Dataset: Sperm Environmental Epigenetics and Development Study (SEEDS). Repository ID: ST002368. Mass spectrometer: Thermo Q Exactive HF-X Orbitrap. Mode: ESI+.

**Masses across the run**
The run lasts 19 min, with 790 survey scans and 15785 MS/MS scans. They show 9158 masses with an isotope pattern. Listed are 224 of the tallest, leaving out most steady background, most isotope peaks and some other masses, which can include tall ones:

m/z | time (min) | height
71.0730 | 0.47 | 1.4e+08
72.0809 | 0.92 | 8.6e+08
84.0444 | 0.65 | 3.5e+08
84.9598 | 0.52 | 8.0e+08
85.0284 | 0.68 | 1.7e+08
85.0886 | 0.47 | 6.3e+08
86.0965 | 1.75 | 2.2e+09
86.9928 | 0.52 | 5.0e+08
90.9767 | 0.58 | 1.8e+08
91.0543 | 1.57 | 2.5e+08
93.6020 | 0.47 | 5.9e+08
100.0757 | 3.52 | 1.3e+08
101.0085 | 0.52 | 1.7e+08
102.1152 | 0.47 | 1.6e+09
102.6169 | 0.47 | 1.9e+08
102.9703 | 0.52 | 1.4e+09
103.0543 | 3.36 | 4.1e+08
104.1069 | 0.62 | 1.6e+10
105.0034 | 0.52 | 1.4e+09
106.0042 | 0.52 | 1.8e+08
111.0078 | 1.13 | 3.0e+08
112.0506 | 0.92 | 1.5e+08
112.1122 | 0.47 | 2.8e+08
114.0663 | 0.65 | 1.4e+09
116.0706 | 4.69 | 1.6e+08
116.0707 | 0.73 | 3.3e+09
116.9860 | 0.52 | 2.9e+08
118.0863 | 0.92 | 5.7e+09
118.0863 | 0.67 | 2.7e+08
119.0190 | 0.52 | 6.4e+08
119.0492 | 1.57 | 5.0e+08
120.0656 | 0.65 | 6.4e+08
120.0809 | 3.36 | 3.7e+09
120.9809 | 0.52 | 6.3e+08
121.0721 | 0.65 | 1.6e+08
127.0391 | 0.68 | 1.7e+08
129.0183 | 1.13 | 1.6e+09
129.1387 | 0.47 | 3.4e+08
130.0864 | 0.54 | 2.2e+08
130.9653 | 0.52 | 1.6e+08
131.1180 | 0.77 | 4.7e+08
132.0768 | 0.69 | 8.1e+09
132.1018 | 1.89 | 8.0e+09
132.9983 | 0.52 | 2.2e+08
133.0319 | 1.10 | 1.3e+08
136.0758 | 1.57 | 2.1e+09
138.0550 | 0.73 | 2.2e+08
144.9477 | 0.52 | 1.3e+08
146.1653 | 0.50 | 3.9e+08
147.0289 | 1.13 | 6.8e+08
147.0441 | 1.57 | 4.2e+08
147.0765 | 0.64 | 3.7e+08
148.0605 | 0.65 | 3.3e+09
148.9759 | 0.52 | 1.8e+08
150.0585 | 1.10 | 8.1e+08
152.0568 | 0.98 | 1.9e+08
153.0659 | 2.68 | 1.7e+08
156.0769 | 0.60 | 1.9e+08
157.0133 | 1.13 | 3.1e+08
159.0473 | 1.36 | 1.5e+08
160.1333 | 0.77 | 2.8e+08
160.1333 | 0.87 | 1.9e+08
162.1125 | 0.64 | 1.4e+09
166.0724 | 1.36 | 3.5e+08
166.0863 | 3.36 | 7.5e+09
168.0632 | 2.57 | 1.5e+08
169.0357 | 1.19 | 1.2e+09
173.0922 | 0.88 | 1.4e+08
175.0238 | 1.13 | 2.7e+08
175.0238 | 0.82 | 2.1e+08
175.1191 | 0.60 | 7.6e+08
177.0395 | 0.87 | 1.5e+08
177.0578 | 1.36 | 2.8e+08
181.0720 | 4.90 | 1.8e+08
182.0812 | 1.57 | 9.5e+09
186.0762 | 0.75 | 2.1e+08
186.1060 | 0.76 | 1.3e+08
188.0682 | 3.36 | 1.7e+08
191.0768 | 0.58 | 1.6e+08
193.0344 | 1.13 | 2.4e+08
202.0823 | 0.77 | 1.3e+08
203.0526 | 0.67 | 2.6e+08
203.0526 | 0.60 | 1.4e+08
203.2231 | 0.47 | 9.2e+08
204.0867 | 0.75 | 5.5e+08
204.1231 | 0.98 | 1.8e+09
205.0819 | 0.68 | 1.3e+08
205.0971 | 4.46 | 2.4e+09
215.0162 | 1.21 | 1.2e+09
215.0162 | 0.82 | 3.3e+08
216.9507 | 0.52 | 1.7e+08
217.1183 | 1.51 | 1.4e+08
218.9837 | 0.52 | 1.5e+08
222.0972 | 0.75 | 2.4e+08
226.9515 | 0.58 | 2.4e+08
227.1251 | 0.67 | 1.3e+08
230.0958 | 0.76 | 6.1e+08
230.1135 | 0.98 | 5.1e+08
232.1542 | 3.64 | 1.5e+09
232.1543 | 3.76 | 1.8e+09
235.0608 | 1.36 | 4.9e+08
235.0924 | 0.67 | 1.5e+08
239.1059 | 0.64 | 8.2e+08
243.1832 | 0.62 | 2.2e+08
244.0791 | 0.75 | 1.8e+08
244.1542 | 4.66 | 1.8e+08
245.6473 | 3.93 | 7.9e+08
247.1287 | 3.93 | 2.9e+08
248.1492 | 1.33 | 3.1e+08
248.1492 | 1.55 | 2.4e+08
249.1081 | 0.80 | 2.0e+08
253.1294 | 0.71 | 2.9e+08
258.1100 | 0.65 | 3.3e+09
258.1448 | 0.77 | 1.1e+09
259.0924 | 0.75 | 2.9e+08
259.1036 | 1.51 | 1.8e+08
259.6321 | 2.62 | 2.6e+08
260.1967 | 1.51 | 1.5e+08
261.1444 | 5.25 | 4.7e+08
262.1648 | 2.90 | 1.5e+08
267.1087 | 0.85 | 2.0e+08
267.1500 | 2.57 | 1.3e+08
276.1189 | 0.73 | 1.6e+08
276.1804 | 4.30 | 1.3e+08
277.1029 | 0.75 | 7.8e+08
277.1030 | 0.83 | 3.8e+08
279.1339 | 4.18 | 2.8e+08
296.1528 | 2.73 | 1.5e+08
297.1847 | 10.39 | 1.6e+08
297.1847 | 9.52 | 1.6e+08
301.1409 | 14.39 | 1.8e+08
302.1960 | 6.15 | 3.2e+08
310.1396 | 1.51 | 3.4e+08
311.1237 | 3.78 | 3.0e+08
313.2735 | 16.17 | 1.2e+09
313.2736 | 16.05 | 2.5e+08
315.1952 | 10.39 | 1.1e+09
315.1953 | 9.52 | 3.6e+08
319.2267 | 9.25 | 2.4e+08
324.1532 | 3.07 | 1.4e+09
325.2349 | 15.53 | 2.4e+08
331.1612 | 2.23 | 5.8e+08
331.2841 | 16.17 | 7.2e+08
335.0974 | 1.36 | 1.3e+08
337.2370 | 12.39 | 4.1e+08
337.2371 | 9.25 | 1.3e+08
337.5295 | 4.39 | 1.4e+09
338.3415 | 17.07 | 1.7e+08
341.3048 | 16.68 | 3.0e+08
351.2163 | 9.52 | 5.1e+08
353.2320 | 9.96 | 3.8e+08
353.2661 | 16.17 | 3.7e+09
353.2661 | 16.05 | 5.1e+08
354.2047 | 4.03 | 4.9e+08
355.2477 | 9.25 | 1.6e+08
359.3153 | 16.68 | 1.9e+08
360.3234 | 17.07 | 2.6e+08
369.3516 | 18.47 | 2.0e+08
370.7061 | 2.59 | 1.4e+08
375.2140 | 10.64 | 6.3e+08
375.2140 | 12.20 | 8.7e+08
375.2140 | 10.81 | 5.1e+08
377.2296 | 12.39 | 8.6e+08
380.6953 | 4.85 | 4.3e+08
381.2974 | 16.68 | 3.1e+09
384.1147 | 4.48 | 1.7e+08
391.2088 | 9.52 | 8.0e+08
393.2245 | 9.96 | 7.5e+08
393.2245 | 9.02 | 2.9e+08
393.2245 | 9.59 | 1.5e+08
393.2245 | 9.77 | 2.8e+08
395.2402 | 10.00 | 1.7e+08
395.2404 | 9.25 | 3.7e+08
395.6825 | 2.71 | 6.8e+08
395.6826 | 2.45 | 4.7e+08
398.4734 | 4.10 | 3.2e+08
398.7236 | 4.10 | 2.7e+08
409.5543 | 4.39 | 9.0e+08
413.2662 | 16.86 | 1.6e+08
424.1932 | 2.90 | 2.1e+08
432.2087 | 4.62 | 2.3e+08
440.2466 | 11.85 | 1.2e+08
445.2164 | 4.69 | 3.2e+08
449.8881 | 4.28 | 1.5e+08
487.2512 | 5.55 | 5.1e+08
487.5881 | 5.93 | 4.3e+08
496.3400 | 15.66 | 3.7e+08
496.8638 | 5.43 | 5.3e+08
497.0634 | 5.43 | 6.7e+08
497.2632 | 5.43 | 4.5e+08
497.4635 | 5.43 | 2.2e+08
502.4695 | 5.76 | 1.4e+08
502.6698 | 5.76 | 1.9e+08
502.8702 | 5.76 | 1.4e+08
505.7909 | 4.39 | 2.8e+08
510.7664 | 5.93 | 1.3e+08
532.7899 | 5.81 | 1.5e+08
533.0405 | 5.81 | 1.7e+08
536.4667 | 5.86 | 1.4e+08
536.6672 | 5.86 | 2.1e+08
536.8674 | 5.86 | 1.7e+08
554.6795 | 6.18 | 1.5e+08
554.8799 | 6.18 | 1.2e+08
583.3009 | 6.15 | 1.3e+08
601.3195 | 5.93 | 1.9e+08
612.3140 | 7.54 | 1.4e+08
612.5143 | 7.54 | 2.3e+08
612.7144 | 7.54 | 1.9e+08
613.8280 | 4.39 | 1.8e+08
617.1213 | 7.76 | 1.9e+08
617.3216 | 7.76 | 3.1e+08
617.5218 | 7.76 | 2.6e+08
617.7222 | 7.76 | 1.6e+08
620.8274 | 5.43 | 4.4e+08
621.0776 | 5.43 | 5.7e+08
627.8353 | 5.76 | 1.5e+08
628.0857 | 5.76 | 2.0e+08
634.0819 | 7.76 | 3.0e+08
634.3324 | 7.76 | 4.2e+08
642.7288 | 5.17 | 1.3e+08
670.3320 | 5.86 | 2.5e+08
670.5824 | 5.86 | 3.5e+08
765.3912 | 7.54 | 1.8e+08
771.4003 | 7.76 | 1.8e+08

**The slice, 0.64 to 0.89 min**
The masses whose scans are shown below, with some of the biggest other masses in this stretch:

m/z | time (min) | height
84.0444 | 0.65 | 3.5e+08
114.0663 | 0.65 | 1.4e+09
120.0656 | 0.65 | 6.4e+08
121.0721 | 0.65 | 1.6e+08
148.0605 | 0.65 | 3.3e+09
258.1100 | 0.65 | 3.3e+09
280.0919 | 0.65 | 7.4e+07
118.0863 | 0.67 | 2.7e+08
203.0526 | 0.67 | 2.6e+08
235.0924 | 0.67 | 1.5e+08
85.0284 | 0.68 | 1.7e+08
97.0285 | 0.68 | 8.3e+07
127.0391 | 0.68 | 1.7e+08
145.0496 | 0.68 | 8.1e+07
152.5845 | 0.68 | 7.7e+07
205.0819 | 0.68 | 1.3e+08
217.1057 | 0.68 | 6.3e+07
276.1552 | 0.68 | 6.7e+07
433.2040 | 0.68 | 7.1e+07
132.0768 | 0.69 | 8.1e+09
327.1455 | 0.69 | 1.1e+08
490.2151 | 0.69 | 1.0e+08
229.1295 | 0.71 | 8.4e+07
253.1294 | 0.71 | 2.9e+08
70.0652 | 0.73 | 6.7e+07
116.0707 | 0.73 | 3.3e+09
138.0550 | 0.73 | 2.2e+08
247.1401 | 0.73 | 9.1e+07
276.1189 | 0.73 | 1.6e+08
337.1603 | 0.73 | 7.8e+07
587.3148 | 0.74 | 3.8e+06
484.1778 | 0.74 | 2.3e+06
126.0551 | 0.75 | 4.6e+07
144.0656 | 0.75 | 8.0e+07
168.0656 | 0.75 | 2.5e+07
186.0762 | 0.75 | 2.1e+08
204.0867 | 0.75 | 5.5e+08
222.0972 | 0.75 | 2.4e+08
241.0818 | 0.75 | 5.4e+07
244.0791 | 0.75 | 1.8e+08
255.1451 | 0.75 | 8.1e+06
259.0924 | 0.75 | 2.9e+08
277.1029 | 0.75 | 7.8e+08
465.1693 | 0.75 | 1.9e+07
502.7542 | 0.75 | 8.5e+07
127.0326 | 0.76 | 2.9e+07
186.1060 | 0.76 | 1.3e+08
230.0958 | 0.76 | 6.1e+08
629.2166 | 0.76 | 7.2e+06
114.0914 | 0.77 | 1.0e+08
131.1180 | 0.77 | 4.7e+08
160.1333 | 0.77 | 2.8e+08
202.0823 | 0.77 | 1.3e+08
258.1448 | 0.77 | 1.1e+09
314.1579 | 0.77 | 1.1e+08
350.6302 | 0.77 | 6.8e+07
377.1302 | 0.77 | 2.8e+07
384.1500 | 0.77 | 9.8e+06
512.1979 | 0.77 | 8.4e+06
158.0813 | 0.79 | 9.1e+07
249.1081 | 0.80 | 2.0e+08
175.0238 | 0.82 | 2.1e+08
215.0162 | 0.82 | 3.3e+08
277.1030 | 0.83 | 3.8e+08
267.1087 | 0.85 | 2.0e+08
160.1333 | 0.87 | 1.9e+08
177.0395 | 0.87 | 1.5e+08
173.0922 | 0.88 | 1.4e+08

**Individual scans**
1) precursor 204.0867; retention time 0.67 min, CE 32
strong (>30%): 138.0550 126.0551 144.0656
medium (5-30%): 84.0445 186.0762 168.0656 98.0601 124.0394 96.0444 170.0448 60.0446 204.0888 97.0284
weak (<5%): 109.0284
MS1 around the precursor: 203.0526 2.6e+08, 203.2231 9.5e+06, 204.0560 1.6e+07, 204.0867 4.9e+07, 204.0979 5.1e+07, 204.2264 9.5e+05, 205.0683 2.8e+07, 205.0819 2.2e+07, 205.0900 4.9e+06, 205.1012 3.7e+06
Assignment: Ion formula C8H14NO5+; adduct and structure open. Likely class: Organooxygen compounds.
Assigned peaks:
- 204.0888: C8H14NO5+ precursor
- 186.0762: C8H12NO4+ loss of H2O
- 170.0448: C7H8NO4+
- 168.0656: C8H10NO3+ loss of 2 H2O
- 144.0656: C6H10NO3+ loss of C2H4O2
- 138.0550: C7H8NO2+
- 126.0551: C6H8NO2+ loss of C2H6O3
- 124.0394: C6H6NO2+
- 109.0284: C6H5O2+
- 98.0601: C5H8NO+ loss of C3H6O4
- 97.0284: C5H5O2+ loss of C3H9NO3
- 96.0444: C5H6NO+ loss of C3H8O4
- 84.0445: C4H6NO+ loss of C4H8O4
- 60.0446: C2H6NO+ loss of C6H8O4

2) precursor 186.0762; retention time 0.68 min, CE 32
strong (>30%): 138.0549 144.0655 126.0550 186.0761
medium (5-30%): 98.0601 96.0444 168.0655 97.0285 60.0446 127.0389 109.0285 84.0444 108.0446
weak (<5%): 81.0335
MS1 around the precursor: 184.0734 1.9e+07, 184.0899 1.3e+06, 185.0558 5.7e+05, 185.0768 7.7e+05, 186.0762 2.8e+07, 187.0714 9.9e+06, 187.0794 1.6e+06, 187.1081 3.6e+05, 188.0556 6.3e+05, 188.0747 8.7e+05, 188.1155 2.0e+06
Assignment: Appears at about the same time as scan 1, and the two masses fit one molecule, C8H13NO5, as [M+H]+ there and [M+H-H2O]+ here. That would make the ion C8H12NO4+.
Assigned peaks:
- 186.0761: C8H12NO4+ precursor
- 168.0655: C8H10NO3+ loss of H2O
- 144.0655: C6H10NO3+ loss of C2H2O
- 138.0549: C7H8NO2+ loss of CH4O2
- 127.0389: C6H7O3+ loss of C2H5NO
- 126.0550: C6H8NO2+ loss of C2H4O2
- 109.0285: C6H5O2+ loss of C2H7NO2
- 108.0446: C6H6NO+ loss of C2H6O3
- 98.0601: C5H8NO+ loss of C3H4O3
- 97.0285: C5H5O2+ loss of C3H7NO2
- 96.0444: C5H6NO+ loss of C3H6O3
- 84.0444: C4H6NO+ loss of C4H6O3
- 60.0446: C2H6NO+ loss of C6H6O3

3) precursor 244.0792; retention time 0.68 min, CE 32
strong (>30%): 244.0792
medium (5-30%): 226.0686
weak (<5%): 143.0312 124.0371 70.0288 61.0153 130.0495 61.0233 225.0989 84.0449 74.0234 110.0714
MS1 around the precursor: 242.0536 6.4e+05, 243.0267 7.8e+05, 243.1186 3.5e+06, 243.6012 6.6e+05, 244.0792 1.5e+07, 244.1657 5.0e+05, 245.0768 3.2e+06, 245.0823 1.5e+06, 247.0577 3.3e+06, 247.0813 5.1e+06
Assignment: Tentatively N-Acetyl-D-Mannosamine, CC(=O)NC(C=O)C(O)C(O)C(O)CO (C8H15NO6, [M+Na]+). Likely class: Organooxygen compounds.
Candidates for C8H15NO6 [M+Na]+, with the chance of each:
- N-Acetyl-D-Mannosamine, CC(=O)NC(C=O)C(O)C(O)C(O)CO (67%)
- N-acetylglucosamine, CC(=O)NC1C(O)OC(CO)C(O)C1O (7%)
- something else (26%)
Assigned peaks:
- 244.0792: C8H15NNaO6+ precursor
- 226.0686: C8H13NNaO5+ loss of H2O
- 143.0312: C4H8NaO4+ loss of C4H7NO2
- 130.0495: C5H8NO3+ loss of C3H7NaO3
- 124.0371: C4H7NNaO2+ loss of C4H8O4
- 84.0449: C4H6NO+ loss of C4H9NaO5
- 74.0234: C2H4NO2+ loss of C6H11NaO4
- 70.0288: C3H4NO+ loss of C5H11NaO5

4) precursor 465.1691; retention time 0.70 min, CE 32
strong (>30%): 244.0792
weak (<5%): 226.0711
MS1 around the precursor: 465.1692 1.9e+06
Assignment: Comes out with scan 3, and together they fit one molecule, C8H15NO6, as [M+Na]+ there and [2M+Na]+ here. The ion is then C16H30N2NaO12+.
Assigned peaks:
- 244.0792: C8H15NNaO6+
- 226.0711: C10H12NO5+

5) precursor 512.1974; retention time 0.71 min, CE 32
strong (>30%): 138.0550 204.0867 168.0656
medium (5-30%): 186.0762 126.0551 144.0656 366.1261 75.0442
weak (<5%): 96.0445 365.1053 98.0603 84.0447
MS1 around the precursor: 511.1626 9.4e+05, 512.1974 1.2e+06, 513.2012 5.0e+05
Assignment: Likely Glycan Le-A Trisaccharide, CC(=O)NC1C(O)OC(CO)C(OC2OC(C)C(O)C(O)C2O)C1OC1OC(CO)C(O)C(O)C1O or a close isomer (C20H35NO15, [M+H-H2O]+). Likely class: Organooxygen compounds.
Assigned peaks:
- 204.0867: C8H14NO5+
- 186.0762: C8H12NO4+
- 168.0656: C8H10NO3+
- 144.0656: C6H10NO3+
- 138.0550: C7H8NO2+
- 126.0551: C6H8NO2+
- 98.0603: C5H8NO+
- 96.0445: C5H6NO+
- 75.0442: C3H7O2+

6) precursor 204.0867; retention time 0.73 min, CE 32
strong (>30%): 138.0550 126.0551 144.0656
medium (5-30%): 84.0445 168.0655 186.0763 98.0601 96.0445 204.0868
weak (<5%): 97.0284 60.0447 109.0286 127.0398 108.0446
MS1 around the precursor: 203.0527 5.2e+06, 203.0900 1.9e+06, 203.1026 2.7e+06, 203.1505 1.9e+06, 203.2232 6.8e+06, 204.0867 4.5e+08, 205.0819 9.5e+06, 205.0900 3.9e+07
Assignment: Ion formula C8H14NO5+; adduct and structure open. Likely class: Organooxygen compounds.
Assigned peaks:
- 204.0868: C8H14NO5+ precursor
- 186.0763: C8H12NO4+ loss of H2O
- 168.0655: C8H10NO3+ loss of 2 H2O
- 144.0656: C6H10NO3+ loss of C2H4O2
- 138.0550: C7H8NO2+
- 126.0551: C6H8NO2+ loss of C2H6O3
- 109.0286: C6H5O2+
- 98.0601: C5H8NO+ loss of C3H6O4
- 97.0284: C5H5O2+ loss of C3H9NO3
- 96.0445: C5H6NO+ loss of C3H8O4
- 84.0445: C4H6NO+ loss of C4H8O4
- 60.0447: C2H6NO+ loss of C6H8O4

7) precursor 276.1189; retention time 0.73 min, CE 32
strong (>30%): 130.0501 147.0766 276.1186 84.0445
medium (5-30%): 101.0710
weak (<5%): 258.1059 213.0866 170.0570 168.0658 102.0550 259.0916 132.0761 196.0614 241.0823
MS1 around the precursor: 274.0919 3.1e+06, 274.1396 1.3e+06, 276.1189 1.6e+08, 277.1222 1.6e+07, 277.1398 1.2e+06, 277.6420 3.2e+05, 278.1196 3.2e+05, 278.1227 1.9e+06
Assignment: Neutral formula C10H17N3O6 ([M+H]+); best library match gamma-Glutamylglutamine, SMILES NC(=O)CCC(NC(=O)CCC(N)C(=O)O)C(=O)O. Ambiguous: Glu-Gln (NC(=O)CCC(NC(=O)C(N)CCC(=O)O)C(=O)O) fits too.
Assigned peaks:
- 276.1186: C10H18N3O6+ precursor
- 241.0823: C10H13N2O5+ loss of H2O + NH3
- 213.0866: C9H13N2O4+ loss of CH5NO2
- 196.0614: C9H10NO4+
- 168.0658: C8H10NO3+ loss of C2H8N2O3
- 147.0766: C5H11N2O3+ loss of C5H7NO3
- 130.0501: C5H8NO3+ loss of C5H10N2O3
- 102.0550: C4H8NO2+ loss of C6H10N2O4
- 101.0710: C4H9N2O+ loss of C6H9NO5
- 84.0445: C4H6NO+ loss of C6H12N2O5

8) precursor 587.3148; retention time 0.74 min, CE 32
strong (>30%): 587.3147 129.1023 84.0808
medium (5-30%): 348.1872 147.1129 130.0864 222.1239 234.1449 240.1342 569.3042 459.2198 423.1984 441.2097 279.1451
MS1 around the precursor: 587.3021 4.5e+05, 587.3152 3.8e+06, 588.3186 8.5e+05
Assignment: Ion C24H43N8O9+, likely [M+H]+ of C24H42N8O9; structure open.
Candidates for C24H42N8O9 [M+H]+, with the chance of each:
- NCCCCC(NC(=O)C(CO)NC(=O)CNC(=O)CNC(=O)C(CCCCN)NC(=O)C1CCC(=O)N1)C(=O)O (in silico) (12%)
- something else (88%)
Assigned peaks:
- 587.3147: C24H43N8O9+ precursor
- 569.3042: C24H41N8O8+ loss of H2O
- 459.2198: C18H31N6O8+ loss of C6H12N2O
- 441.2097: C18H29N6O7+ loss of C6H14N2O2
- 423.1984: C18H27N6O6+ loss of C6H16N2O3
- 348.1872: C13H26N5O6+
- 279.1451: C13H19N4O3+
- 240.1342: C11H18N3O3+
- 234.1449: C9H20N3O4+
- 222.1239: C11H16N3O2+
- 147.1129: C6H15N2O2+
- 130.0864: C6H12NO2+
- 129.1023: C6H13N2O+
- 84.0808: C5H10N+

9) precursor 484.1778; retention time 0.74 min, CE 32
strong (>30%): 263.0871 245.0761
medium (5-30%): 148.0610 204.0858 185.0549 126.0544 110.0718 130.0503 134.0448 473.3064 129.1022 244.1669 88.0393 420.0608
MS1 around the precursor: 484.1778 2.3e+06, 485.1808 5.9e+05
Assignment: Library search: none. No confident formula. Fragments with one fitting formula: 130.0503 C5H8NO3+, 129.1022 C6H13N2O+, 110.0718 C5H8N3+, 88.0393 C3H6NO2+. Commonly read as 110.0718 (histidine immonium), though other structures fit.

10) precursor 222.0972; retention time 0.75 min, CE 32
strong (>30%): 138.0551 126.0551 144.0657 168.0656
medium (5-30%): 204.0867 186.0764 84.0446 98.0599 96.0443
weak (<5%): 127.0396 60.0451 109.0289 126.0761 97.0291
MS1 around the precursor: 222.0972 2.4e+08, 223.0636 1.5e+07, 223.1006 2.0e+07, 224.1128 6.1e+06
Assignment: Elutes with scan 3, and together they fit one molecule, C8H15NO6, as [M+Na]+ there and [M+H]+ here. From this scan alone: C8H15NO6, seen as [M+H]+. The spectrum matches N-acetylglucosamine, CC(O)=NC1C(O)OC(CO)C(O)C1O (MSI level 2). Alternative with the same formula: N-Acetyl-D-Mannosamine (CC(O)=NC(C=O)C(O)C(O)C(O)CO). Compound class: Organic oxygen compounds > Organooxygen compounds.
Assigned peaks:
- 204.0867: C8H14NO5+ loss of H2O
- 186.0764: C8H12NO4+ loss of 2 H2O
- 168.0656: C8H10NO3+ loss of 3 H2O
- 144.0657: C6H10NO3+ loss of C2H6O3
- 138.0551: C7H8NO2+
- 127.0396: C6H7O3+
- 126.0551: C6H8NO2+
- 109.0289: C6H5O2+
- 98.0599: C5H8NO+ loss of C3H8O5
- 97.0291: C5H5O2+
- 96.0443: C5H6NO+
- 84.0446: C4H6NO+ loss of C4H10O5
- 60.0451: C2H6NO+ loss of C6H10O5

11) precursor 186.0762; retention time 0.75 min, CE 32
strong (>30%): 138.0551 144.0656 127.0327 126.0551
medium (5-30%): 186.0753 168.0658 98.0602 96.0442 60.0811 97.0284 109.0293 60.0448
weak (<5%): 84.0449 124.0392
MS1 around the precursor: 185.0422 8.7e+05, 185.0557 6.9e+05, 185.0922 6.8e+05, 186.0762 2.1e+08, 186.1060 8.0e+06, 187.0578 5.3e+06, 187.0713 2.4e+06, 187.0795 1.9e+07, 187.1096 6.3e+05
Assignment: Appears at about the same time as scan 10, and together they fit one molecule, C8H15NO6, as [M+H]+ there and [M+H-2H2O]+ here. So this ion is probably C8H12NO4+.
Assigned peaks:
- 186.0753: C8H12NO4+ precursor
- 168.0658: C8H10NO3+ loss of H2O
- 144.0656: C6H10NO3+ loss of C2H2O
- 138.0551: C7H8NO2+ loss of CH4O2
- 126.0551: C6H8NO2+ loss of C2H4O2
- 109.0293: C6H5O2+ loss of C2H7NO2
- 98.0602: C5H8NO+ loss of C3H4O3
- 97.0284: C5H5O2+ loss of C3H7NO2
- 96.0442: C5H6NO+ loss of C3H6O3
- 84.0449: C4H6NO+ loss of C4H6O3
- 60.0448: C2H6NO+ loss of C6H6O3

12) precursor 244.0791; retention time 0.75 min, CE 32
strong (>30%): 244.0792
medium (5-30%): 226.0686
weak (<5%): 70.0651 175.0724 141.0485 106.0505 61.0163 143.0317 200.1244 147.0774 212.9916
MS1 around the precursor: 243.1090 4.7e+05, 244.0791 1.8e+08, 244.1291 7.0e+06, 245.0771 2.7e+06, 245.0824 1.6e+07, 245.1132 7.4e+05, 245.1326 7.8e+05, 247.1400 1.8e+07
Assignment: Appears at about the same time as scan 10, and the two masses fit one molecule, C8H15NO6, as [M+H]+ there and [M+Na]+ here. So this ion is probably C8H15NNaO6+.
Candidates for C8H15NO6 [M+Na]+, with the chance of each:
- N-Acetyl-D-Mannosamine, CC(=O)NC(C=O)C(O)C(O)C(O)CO (24%)
- N-acetylglucosamine, CC(=O)NC1C(O)OC(CO)C(O)C1O (8%)
- CN(C=O)C1C(O)OC(CO)C(O)C1O (4%)
- something else (64%)
Assigned peaks:
- 244.0792: C8H15NNaO6+ precursor
- 226.0686: C8H13NNaO5+ loss of H2O
- 143.0317: C4H8NaO4+ loss of C4H7NO2
- 106.0505: C3H8NO3+ loss of C5H7NaO3
- 70.0651: C4H8N+ loss of C4H7NaO6

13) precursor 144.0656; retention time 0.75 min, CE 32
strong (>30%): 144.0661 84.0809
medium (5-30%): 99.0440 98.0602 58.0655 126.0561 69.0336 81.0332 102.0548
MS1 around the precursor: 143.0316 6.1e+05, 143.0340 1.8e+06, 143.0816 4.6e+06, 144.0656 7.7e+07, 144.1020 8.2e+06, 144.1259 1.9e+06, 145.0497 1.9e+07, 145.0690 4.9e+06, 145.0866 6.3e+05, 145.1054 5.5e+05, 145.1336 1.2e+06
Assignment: Comes out with scan 10, whose fragments include this mass, so it may be a piece formed before the scan. Without that clue: Ion formula C6H10NO3+; adduct and structure open. This scan alone may not settle the call.
Assigned peaks:
- 144.0661: C6H10NO3+ precursor
- 102.0548: C4H8NO2+ loss of C2H2O
- 99.0440: C5H7O2+ loss of CH3NO
- 98.0602: C5H8NO+ loss of CH2O2
- 81.0332: C5H5O+ loss of CH5NO2
- 69.0336: C4H5O+ loss of C2H5NO2
- 58.0655: C3H8N+ loss of C3H2O3

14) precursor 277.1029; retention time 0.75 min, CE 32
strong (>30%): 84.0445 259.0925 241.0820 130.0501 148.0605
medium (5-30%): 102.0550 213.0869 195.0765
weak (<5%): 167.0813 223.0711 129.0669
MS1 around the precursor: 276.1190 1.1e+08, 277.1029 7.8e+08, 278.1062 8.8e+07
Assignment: Ion formula C10H17N2O7+; adduct and structure open. Likely class: Carboxylic acids and derivatives.
Assigned peaks:
- 259.0925: C10H15N2O6+ loss of H2O
- 241.0820: C10H13N2O5+ loss of 2 H2O
- 223.0711: C10H11N2O4+ loss of 3 H2O
- 213.0869: C9H13N2O4+ loss of CH2O2 + H2O
- 195.0765: C9H11N2O3+
- 167.0813: C8H11N2O2+ loss of C2H6O5
- 148.0605: C5H10NO4+ loss of C5H7NO3
- 130.0501: C5H8NO3+ loss of C5H9NO4
- 102.0550: C4H8NO2+ loss of C6H9NO5
- 84.0445: C4H6NO+ loss of C6H11NO6

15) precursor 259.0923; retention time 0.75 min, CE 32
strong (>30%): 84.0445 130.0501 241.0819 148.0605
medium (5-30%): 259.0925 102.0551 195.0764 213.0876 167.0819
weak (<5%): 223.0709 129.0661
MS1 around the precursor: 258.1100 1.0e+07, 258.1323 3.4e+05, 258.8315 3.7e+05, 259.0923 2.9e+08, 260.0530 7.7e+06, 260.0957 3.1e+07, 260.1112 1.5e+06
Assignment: Appears at about the same time as scan 7, and the two masses fit one molecule, C10H17N3O6, as [M+H]+ there and [M+H-NH3]+ here. The ion is then C10H15N2O6+.
Assigned peaks:
- 259.0925: C10H15N2O6+ precursor
- 241.0819: C10H13N2O5+ loss of H2O
- 213.0876: C9H13N2O4+ loss of CH2O2
- 195.0764: C9H11N2O3+ loss of CH2O2 + H2O
- 167.0819: C8H11N2O2+ loss of C2H4O4
- 148.0605: C5H10NO4+ loss of C5H5NO2
- 130.0501: C5H8NO3+ loss of C5H7NO3
- 102.0551: C4H8NO2+ loss of C6H7NO4
- 84.0445: C4H6NO+ loss of C6H9NO5

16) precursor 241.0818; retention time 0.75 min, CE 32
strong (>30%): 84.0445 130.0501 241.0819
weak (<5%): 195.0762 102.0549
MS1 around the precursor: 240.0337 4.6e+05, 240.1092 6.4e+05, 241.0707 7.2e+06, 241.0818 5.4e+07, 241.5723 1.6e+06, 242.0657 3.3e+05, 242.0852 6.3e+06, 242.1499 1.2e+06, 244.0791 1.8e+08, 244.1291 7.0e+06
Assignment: Comes out with scan 14, and the two masses fit one molecule, C10H16N2O7, as [M+H]+ there and [M+H-2H2O]+ here. That would make the ion C10H13N2O5+.
Assigned peaks:
- 241.0819: C10H13N2O5+ precursor
- 130.0501: C5H8NO3+ loss of C5H5NO2
- 84.0445: C4H6NO+ loss of C6H7NO4

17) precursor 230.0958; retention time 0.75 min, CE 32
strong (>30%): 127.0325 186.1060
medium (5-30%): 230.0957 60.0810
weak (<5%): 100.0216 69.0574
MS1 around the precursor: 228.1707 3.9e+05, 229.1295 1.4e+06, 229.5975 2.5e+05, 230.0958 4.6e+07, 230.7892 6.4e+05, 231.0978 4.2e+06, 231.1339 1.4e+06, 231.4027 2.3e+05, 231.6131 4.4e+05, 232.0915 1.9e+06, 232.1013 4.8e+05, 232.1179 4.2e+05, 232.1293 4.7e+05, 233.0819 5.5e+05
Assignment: [M+H]+ of Ergothioneine (C9H15N3O2S); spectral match. C[N+](C)(C)C(Cc1c[nH]c(=S)[nH]1)C(=O)[O-]. Class: Carboxylic acids and derivatives.
Assigned peaks:
- 230.0957: C9H16N3O2S+ precursor
- 186.1060: C8H16N3S+ loss of CO2
- 127.0325: C5H7N2S+ loss of C4H9NO2
- 100.0216: C4H6NS+ loss of C5H10N2O2
- 60.0810: C3H10N+ protonated trimethylamine

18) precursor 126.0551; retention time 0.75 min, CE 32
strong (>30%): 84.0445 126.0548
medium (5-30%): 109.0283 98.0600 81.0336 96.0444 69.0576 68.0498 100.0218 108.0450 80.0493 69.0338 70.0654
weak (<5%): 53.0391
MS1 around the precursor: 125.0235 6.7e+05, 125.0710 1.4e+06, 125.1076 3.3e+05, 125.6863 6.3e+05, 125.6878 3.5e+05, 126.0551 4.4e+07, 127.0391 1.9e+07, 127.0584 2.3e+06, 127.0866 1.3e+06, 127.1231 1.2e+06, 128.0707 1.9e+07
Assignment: Comes out with scan 10, which has this ion among its fragments, so it may be a piece formed before the scan. Without that clue: Ion formula C6H8NO2+; adduct and structure open. May be an in-source fragment.
Assigned peaks:
- 126.0548: C6H8NO2+ precursor
- 109.0283: C6H5O2+ loss of NH3
- 108.0450: C6H6NO+ loss of H2O
- 98.0600: C5H8NO+ loss of CO
- 96.0444: C5H6NO+ loss of CH2O
- 84.0445: C4H6NO+ loss of C2H2O
- 81.0336: C5H5O+ loss of CH3NO
- 80.0493: C5H6N+ loss of CH2O2
- 70.0654: C4H8N+ loss of C2O2
- 69.0338: C4H5O+ loss of C2H3NO
- 68.0498: C4H6N+ loss of C2H2O2
- 53.0391: C4H5+ loss of C2H3NO2

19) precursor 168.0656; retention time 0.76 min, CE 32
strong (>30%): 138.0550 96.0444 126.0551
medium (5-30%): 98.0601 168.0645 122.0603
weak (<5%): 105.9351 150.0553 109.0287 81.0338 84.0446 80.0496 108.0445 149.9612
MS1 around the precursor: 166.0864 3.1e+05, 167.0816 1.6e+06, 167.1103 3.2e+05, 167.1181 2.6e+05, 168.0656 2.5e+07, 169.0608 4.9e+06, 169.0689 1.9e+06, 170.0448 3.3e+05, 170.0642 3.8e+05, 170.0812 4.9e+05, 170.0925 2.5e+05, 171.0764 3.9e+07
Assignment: Elutes with scan 10, whose fragments include this mass, so it may be a piece formed before the scan. Going by this scan only: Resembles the [M+H-2H2O]+ spectrum of N-acetylglucosamine (CC(O)=NC1C(O)OC(CO)C(O)C1O, m/z 186.0761); the precursor differs by -H2O. Ion formula C8H10NO3+. The formula is firmer than the structure.
Assigned peaks:
- 168.0645: C8H10NO3+ precursor
- 150.0553: C8H8NO2+ loss of H2O
- 138.0550: C7H8NO2+ loss of CH2O
- 126.0551: C6H8NO2+ loss of C2H2O
- 109.0287: C6H5O2+ loss of C2H5NO
- 108.0445: C6H6NO+ loss of C2H4O2
- 98.0601: C5H8NO+ loss of C3H2O2
- 96.0444: C5H6NO+ loss of C3H4O2
- 84.0446: C4H6NO+ loss of C4H4O2
- 81.0338: C5H5O+ loss of C3H5NO2
- 80.0496: C5H6N+ loss of C3H4O3

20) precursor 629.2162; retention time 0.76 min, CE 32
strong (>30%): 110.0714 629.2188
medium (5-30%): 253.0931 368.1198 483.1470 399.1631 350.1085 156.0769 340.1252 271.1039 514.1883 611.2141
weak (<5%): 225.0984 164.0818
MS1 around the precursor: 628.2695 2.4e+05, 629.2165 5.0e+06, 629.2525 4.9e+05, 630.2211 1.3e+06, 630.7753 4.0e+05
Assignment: Best ion formula, uncertain: C23H33N8O13+.
Candidates for C23H32N8O13 [M+H]+, with the chance of each:
- NC(=O)CCC(NC(=O)C(Cc1cnc[nH]1)NC(=O)C(CC(=O)O)NC(=O)C(CC(=O)O)NC(=O)C(N)CC(=O)O)C(=O)O (in silico) (5%)
- NC(=O)CCC(NC(=O)C(CC(=O)O)NC(=O)C(N)CC(=O)O)C(=O)NC(Cc1cnc[nH]1)C(=O)NC(CC(=O)O)C(=O)O (in silico) (5%)
- something else (90%)
Assigned peaks:
- 629.2188: C23H33N8O13+ precursor
- 514.1883: C19H28N7O10+ loss of C4H5NO3
- 483.1470: C18H23N6O10+ loss of C5H10N2O3
- 399.1631: C15H23N6O7+
- 271.1039: C10H15N4O5+
- 253.0931: C10H13N4O4+
- 225.0984: C9H13N4O3+
- 164.0818: C8H10N3O+
- 156.0769: C6H10N3O2+
- 110.0714: C5H8N3+

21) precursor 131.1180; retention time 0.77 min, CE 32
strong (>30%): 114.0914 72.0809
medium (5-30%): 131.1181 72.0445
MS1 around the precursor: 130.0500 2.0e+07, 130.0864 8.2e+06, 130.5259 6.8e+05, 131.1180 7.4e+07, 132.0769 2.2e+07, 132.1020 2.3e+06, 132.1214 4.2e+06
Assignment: Ion formula C6H15N2O+; adduct and structure open. Likely class: Carboximidic acids and derivatives. May be an in-source fragment.
Assigned peaks:
- 131.1181: C6H15N2O+ precursor
- 114.0914: C6H12NO+ loss of NH3
- 72.0809: C4H10N+ loss of C2H5NO
- 72.0445: C3H6NO+ loss of C3H9N

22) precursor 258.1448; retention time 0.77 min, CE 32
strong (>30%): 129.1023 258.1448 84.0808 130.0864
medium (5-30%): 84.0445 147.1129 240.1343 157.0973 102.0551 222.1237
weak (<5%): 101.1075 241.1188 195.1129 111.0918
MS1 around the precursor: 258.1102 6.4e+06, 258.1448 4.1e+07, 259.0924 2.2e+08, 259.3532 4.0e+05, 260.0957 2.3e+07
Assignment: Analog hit: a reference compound | NC(CCCCNC(=O)CCC(N)C(=O)O)C(=O)O | [M+H]+ | delta -18.0106 | -H2O. Ion formula C11H20N3O4+. The formula is firmer than the structure.
Assigned peaks:
- 258.1448: C11H20N3O4+ precursor
- 241.1188: C11H17N2O4+ loss of NH3
- 240.1343: C11H18N3O3+ loss of H2O
- 195.1129: C10H15N2O2+ loss of CH5NO2
- 147.1129: C6H15N2O2+ loss of C5H5NO2
- 130.0864: C6H12NO2+ loss of C5H8N2O2
- 129.1023: C6H13N2O+ loss of C5H7NO3
- 111.0918: C6H11N2+ loss of C5H9NO4
- 102.0551: C4H8NO2+ loss of C7H12N2O2
- 101.1075: C5H13N2+ loss of C6H7NO4
- 84.0808: C5H10N+ loss of C6H10N2O4
- 84.0445: C4H6NO+ loss of C7H14N2O3

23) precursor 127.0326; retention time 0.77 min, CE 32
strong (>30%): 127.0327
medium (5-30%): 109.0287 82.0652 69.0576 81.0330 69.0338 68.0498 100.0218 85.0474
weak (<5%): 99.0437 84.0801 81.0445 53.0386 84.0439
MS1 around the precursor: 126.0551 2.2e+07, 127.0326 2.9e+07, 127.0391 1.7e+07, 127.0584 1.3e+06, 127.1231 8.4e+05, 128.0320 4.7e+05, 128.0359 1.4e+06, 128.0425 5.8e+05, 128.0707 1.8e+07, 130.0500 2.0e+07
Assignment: Appears at about the same time as scan 17, which has this ion among its fragments, so it may be a piece formed before the scan. Without that clue: Ion formula C5H7N2S+; adduct and structure open. May be an in-source fragment.

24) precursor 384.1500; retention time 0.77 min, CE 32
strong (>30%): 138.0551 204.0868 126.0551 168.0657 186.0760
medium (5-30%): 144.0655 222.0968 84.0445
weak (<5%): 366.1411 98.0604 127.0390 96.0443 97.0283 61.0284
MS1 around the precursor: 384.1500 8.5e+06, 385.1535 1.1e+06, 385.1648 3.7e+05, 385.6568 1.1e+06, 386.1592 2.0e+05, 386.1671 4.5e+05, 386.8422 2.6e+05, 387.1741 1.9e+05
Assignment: [M+H]+ of C14H25NO11: Gal.beta.1-4GlcNAc, CC(=O)NC1C(O)OC(CO)C(OC2OC(CO)C(O)C(O)C2O)C1O, or an isomer much like it. Likely class: Organooxygen compounds.
Candidates for C14H25NO11 [M+H]+, with the chance of each:
- Gal.beta.1-4GlcNAc, CC(=O)NC1C(O)OC(CO)C(OC2OC(CO)C(O)C(O)C2O)C1O (28%)
- Glycan Lacto-N-biose, CC(=O)NC1C(O)OC(CO)C(O)C1OC1OC(CO)C(O)C(O)C1O (14%)
- beta-Galp-(1->6)-GlcNAcp, CC(=O)NC1C(O)OC(COC2OC(CO)C(O)C(O)C2O)C(O)C1O (7%)
- beta-GalpNAc-(1->2)-Galp, CC(=O)NC1C(OC2C(O)OC(CO)C(O)C2O)OC(CO)C(O)C1O (3%)
- something else (48%)
Assigned peaks:
- 222.0968: C8H16NO6+ loss of C6H10O5
- 204.0868: C8H14NO5+ loss of C6H12O6
- 186.0760: C8H12NO4+ loss of C6H14O7
- 168.0657: C8H10NO3+
- 144.0655: C6H10NO3+
- 138.0551: C7H8NO2+
- 126.0551: C6H8NO2+
- 84.0445: C4H6NO+

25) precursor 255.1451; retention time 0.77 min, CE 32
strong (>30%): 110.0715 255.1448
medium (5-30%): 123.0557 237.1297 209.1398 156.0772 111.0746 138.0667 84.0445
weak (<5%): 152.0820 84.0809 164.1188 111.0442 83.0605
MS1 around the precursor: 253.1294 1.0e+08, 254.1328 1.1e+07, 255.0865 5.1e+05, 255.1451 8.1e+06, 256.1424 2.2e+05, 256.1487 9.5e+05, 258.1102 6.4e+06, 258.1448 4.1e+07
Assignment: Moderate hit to histidyl-dl-valine, CC(C)C(NC(=O)C(N)Cc1c[nH]cn1)C(=O)O; C11H18N4O3 as [M+H]+. The formula is firmer than the structure.
Assigned peaks:
- 255.1448: C11H19N4O3+ precursor
- 209.1398: C10H17N4O+ loss of CH2O2
- 164.1188: C9H14N3+ loss of C2H5NO3
- 156.0772: C6H10N3O2+ loss of C5H9NO
- 138.0667: C6H8N3O+ loss of C5H11NO2
- 110.0715: C5H8N3+ loss of C6H11NO3
- 84.0809: C5H10N+ loss of C6H9N3O3
- 84.0445: C4H6NO+ loss of C7H13N3O2
- 83.0605: C4H7N2+ loss of C7H12N2O3

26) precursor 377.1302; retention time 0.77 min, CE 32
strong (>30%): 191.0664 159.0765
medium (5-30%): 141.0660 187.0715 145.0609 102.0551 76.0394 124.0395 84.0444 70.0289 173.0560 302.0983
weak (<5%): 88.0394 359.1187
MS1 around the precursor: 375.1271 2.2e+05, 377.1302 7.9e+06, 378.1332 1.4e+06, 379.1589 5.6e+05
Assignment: Ion C13H21N4O9+, likely [M+H]+ of C13H20N4O9; structure open.
Candidates for C13H20N4O9 [M+H]+, with the chance of each:
- NCC(=O)NC(CCC(=O)O)C(=O)NC(CC(=O)O)C(=O)NCC(=O)O (in silico) (11%)
- something else (89%)
Assigned peaks:
- 302.0983: C11H16N3O7+ loss of C2H5NO2
- 191.0664: C6H11N2O5+ loss of C7H10N2O4
- 187.0715: C7H11N2O4+ loss of C6H10N2O5
- 173.0560: C6H9N2O4+
- 159.0765: C6H11N2O3+
- 145.0609: C5H9N2O3+
- 141.0660: C6H9N2O2+
- 124.0395: C6H6NO2+
- 102.0551: C4H8NO2+
- 84.0444: C4H6NO+
- 76.0394: C2H6NO2+
- 70.0289: C3H4NO+

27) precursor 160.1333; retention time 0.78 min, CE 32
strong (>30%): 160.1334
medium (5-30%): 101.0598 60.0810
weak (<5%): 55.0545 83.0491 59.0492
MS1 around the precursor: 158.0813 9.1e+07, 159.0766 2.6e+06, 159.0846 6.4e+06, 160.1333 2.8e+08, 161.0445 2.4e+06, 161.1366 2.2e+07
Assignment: Ion formula C8H18NO2+; adduct and structure open.
Assigned peaks:
- 160.1334: C8H18NO2+ precursor
- 101.0598: C5H9O2+ loss of C3H9N
- 83.0491: C5H7O+
- 60.0810: C3H10N+ loss of C5H8O2
- 55.0545: C4H7+ loss of C4H11NO2

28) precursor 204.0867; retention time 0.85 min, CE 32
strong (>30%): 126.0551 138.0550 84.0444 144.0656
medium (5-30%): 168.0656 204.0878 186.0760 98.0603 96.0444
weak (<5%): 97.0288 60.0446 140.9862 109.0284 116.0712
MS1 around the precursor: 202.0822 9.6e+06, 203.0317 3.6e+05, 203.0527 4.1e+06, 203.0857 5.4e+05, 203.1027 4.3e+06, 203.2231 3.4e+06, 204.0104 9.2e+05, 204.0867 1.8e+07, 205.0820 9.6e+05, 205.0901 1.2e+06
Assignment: Comes out with scan 10, and together they fit one molecule, C8H15NO6, as [M+H]+ there and [M+H-H2O]+ here. The ion is then C8H14NO5+.
Assigned peaks:
- 204.0878: C8H14NO5+ precursor
- 186.0760: C8H12NO4+ loss of H2O
- 168.0656: C8H10NO3+ loss of 2 H2O
- 144.0656: C6H10NO3+ loss of C2H4O2
- 138.0550: C7H8NO2+
- 126.0551: C6H8NO2+ loss of C2H6O3
- 98.0603: C5H8NO+ loss of C3H6O4
- 97.0288: C5H5O2+ loss of C3H9NO3
- 96.0444: C5H6NO+ loss of C3H8O4
- 84.0444: C4H6NO+ loss of C4H8O4

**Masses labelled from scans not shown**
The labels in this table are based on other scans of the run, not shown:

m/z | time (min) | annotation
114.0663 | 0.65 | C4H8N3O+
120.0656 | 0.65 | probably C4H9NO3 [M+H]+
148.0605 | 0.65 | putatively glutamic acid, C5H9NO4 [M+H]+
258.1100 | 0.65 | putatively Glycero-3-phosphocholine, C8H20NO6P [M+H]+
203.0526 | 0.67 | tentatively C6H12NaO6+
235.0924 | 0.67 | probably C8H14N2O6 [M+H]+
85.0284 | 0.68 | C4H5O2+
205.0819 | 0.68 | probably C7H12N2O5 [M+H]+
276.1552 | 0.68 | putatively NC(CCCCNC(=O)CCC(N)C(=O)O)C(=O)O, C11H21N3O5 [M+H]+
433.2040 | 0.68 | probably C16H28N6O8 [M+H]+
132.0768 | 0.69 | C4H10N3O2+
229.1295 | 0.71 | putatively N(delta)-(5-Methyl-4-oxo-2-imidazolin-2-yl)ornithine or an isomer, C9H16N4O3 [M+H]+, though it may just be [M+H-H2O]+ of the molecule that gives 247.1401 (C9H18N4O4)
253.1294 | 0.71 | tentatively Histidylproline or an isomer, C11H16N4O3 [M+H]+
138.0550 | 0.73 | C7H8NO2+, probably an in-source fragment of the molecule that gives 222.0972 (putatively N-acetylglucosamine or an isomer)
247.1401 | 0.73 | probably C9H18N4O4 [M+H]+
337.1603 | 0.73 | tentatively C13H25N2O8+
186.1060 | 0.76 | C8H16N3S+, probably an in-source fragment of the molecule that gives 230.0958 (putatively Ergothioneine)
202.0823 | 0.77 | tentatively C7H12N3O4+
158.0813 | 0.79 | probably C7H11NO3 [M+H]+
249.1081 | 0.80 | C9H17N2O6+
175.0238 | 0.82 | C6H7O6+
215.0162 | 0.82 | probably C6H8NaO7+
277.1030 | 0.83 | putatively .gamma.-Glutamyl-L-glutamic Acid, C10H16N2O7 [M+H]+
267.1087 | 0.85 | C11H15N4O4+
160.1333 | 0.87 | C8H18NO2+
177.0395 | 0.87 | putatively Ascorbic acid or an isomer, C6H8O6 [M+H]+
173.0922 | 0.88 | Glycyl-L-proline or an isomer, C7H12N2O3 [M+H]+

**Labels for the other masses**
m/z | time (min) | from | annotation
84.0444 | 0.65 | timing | probably [M+H-2H2O]+ of the molecule that gives 120.0656 (C4H9NO3)
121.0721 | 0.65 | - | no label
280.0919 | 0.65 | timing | probably [M+Na]+ of the molecule that gives 258.1100 (putatively Glycero-3-phosphocholine)
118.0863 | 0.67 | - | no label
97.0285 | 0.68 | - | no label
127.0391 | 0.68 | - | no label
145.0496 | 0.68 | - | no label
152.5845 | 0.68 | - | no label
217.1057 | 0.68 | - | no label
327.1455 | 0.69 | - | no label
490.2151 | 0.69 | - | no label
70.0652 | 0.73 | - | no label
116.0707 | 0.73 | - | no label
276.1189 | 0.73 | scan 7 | putatively gamma-Glutamylglutamine or an isomer, C10H17N3O6 [M+H]+
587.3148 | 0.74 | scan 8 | probably C24H42N8O9 [M+H]+
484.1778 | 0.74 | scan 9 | no label
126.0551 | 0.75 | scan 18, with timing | C6H8NO2+, probably an in-source fragment of the molecule that gives 222.0972 (putatively N-acetylglucosamine or an isomer)
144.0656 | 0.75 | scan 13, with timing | C6H10NO3+, probably an in-source fragment of the molecule that gives 222.0972 (putatively N-acetylglucosamine or an isomer)
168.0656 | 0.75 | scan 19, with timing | C8H10NO3+, probably an in-source fragment of the molecule that gives 222.0972 (putatively N-acetylglucosamine or an isomer)
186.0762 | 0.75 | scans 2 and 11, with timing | probably [M+H-2H2O]+ of the molecule that gives 222.0972 (putatively N-acetylglucosamine or an isomer)
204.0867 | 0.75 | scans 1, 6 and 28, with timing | probably [M+H-H2O]+ of the molecule that gives 222.0972 (putatively N-acetylglucosamine or an isomer)
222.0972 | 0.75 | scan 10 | putatively N-acetylglucosamine or an isomer, C8H15NO6 [M+H]+
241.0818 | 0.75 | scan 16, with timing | probably [M+H-2H2O]+ of the molecule that gives 277.1029 (C10H16N2O7)
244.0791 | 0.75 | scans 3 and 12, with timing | tentatively N-Acetyl-D-Mannosamine, C8H15NO6 [M+Na]+, though it may just be [M+Na]+ of the molecule that gives 222.0972 (putatively N-acetylglucosamine or an isomer)
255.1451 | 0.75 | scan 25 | tentatively histidyl-dl-valine or an isomer, C11H18N4O3 [M+H]+
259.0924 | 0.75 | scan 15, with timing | probably [M+H-NH3]+ of the molecule that gives 276.1189 (putatively gamma-Glutamylglutamine or an isomer)
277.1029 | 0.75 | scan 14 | C10H17N2O7+, which with 241.0818 fits [M+H]+ of C10H16N2O7
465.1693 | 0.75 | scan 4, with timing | probably [2M+Na]+ of the molecule that gives 222.0972 (putatively N-acetylglucosamine or an isomer)
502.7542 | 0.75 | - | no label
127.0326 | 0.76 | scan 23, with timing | C5H7N2S+, probably an in-source fragment of the molecule that gives 230.0958 (putatively Ergothioneine)
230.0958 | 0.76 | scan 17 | putatively Ergothioneine, C9H15N3O2S [M+H]+
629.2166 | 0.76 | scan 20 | tentatively C23H33N8O13+
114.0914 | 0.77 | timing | probably an in-source fragment of the molecule that gives 131.1180 (C6H15N2O+)
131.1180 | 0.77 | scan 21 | C6H15N2O+
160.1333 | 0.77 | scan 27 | C8H18NO2+
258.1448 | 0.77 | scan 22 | C11H20N3O4+
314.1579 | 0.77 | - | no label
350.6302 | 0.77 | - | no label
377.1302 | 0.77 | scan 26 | probably C13H20N4O9 [M+H]+
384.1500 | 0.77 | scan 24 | Gal.beta.1-4GlcNAc or an isomer, C14H25NO11 [M+H]+
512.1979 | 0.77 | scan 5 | likely Glycan Le-A Trisaccharide or an isomer, C20H35NO15 [M+H-H2O]+

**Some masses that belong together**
- At 0.65 min, 2 masses probably come from one molecule, putatively Glycero-3-phosphocholine (C8H20NO6P): 258.1100 [M+H]+ and 280.0919 [M+Na]+.
- At 0.65 min, 2 masses probably come from one molecule, C4H9NO3: 120.0656 [M+H]+ and 84.0444 [M+H-2H2O]+.
- At 0.73 min, 2 masses probably come from one molecule, putatively gamma-Glutamylglutamine or an isomer (C10H17N3O6): 276.1189 [M+H]+ and 259.0924 [M+H-NH3]+.
- At 0.75 min, 8 masses probably come from one molecule, putatively N-acetylglucosamine or an isomer (C8H15NO6): 222.0972 [M+H]+, 204.0867 [M+H-H2O]+, 186.0762 [M+H-2H2O]+, 465.1693 [2M+Na]+, 126.0551 fragment, 138.0550 fragment, 144.0656 fragment and 168.0656 fragment.
- At 0.75 min, 2 masses probably come from one molecule, C10H16N2O7: 277.1029 [M+H]+ and 241.0818 [M+H-2H2O]+.
- At 0.76 min, 3 masses probably come from one molecule, putatively Ergothioneine (C9H15N3O2S): 230.0958 [M+H]+, 127.0326 fragment and 186.1060 fragment.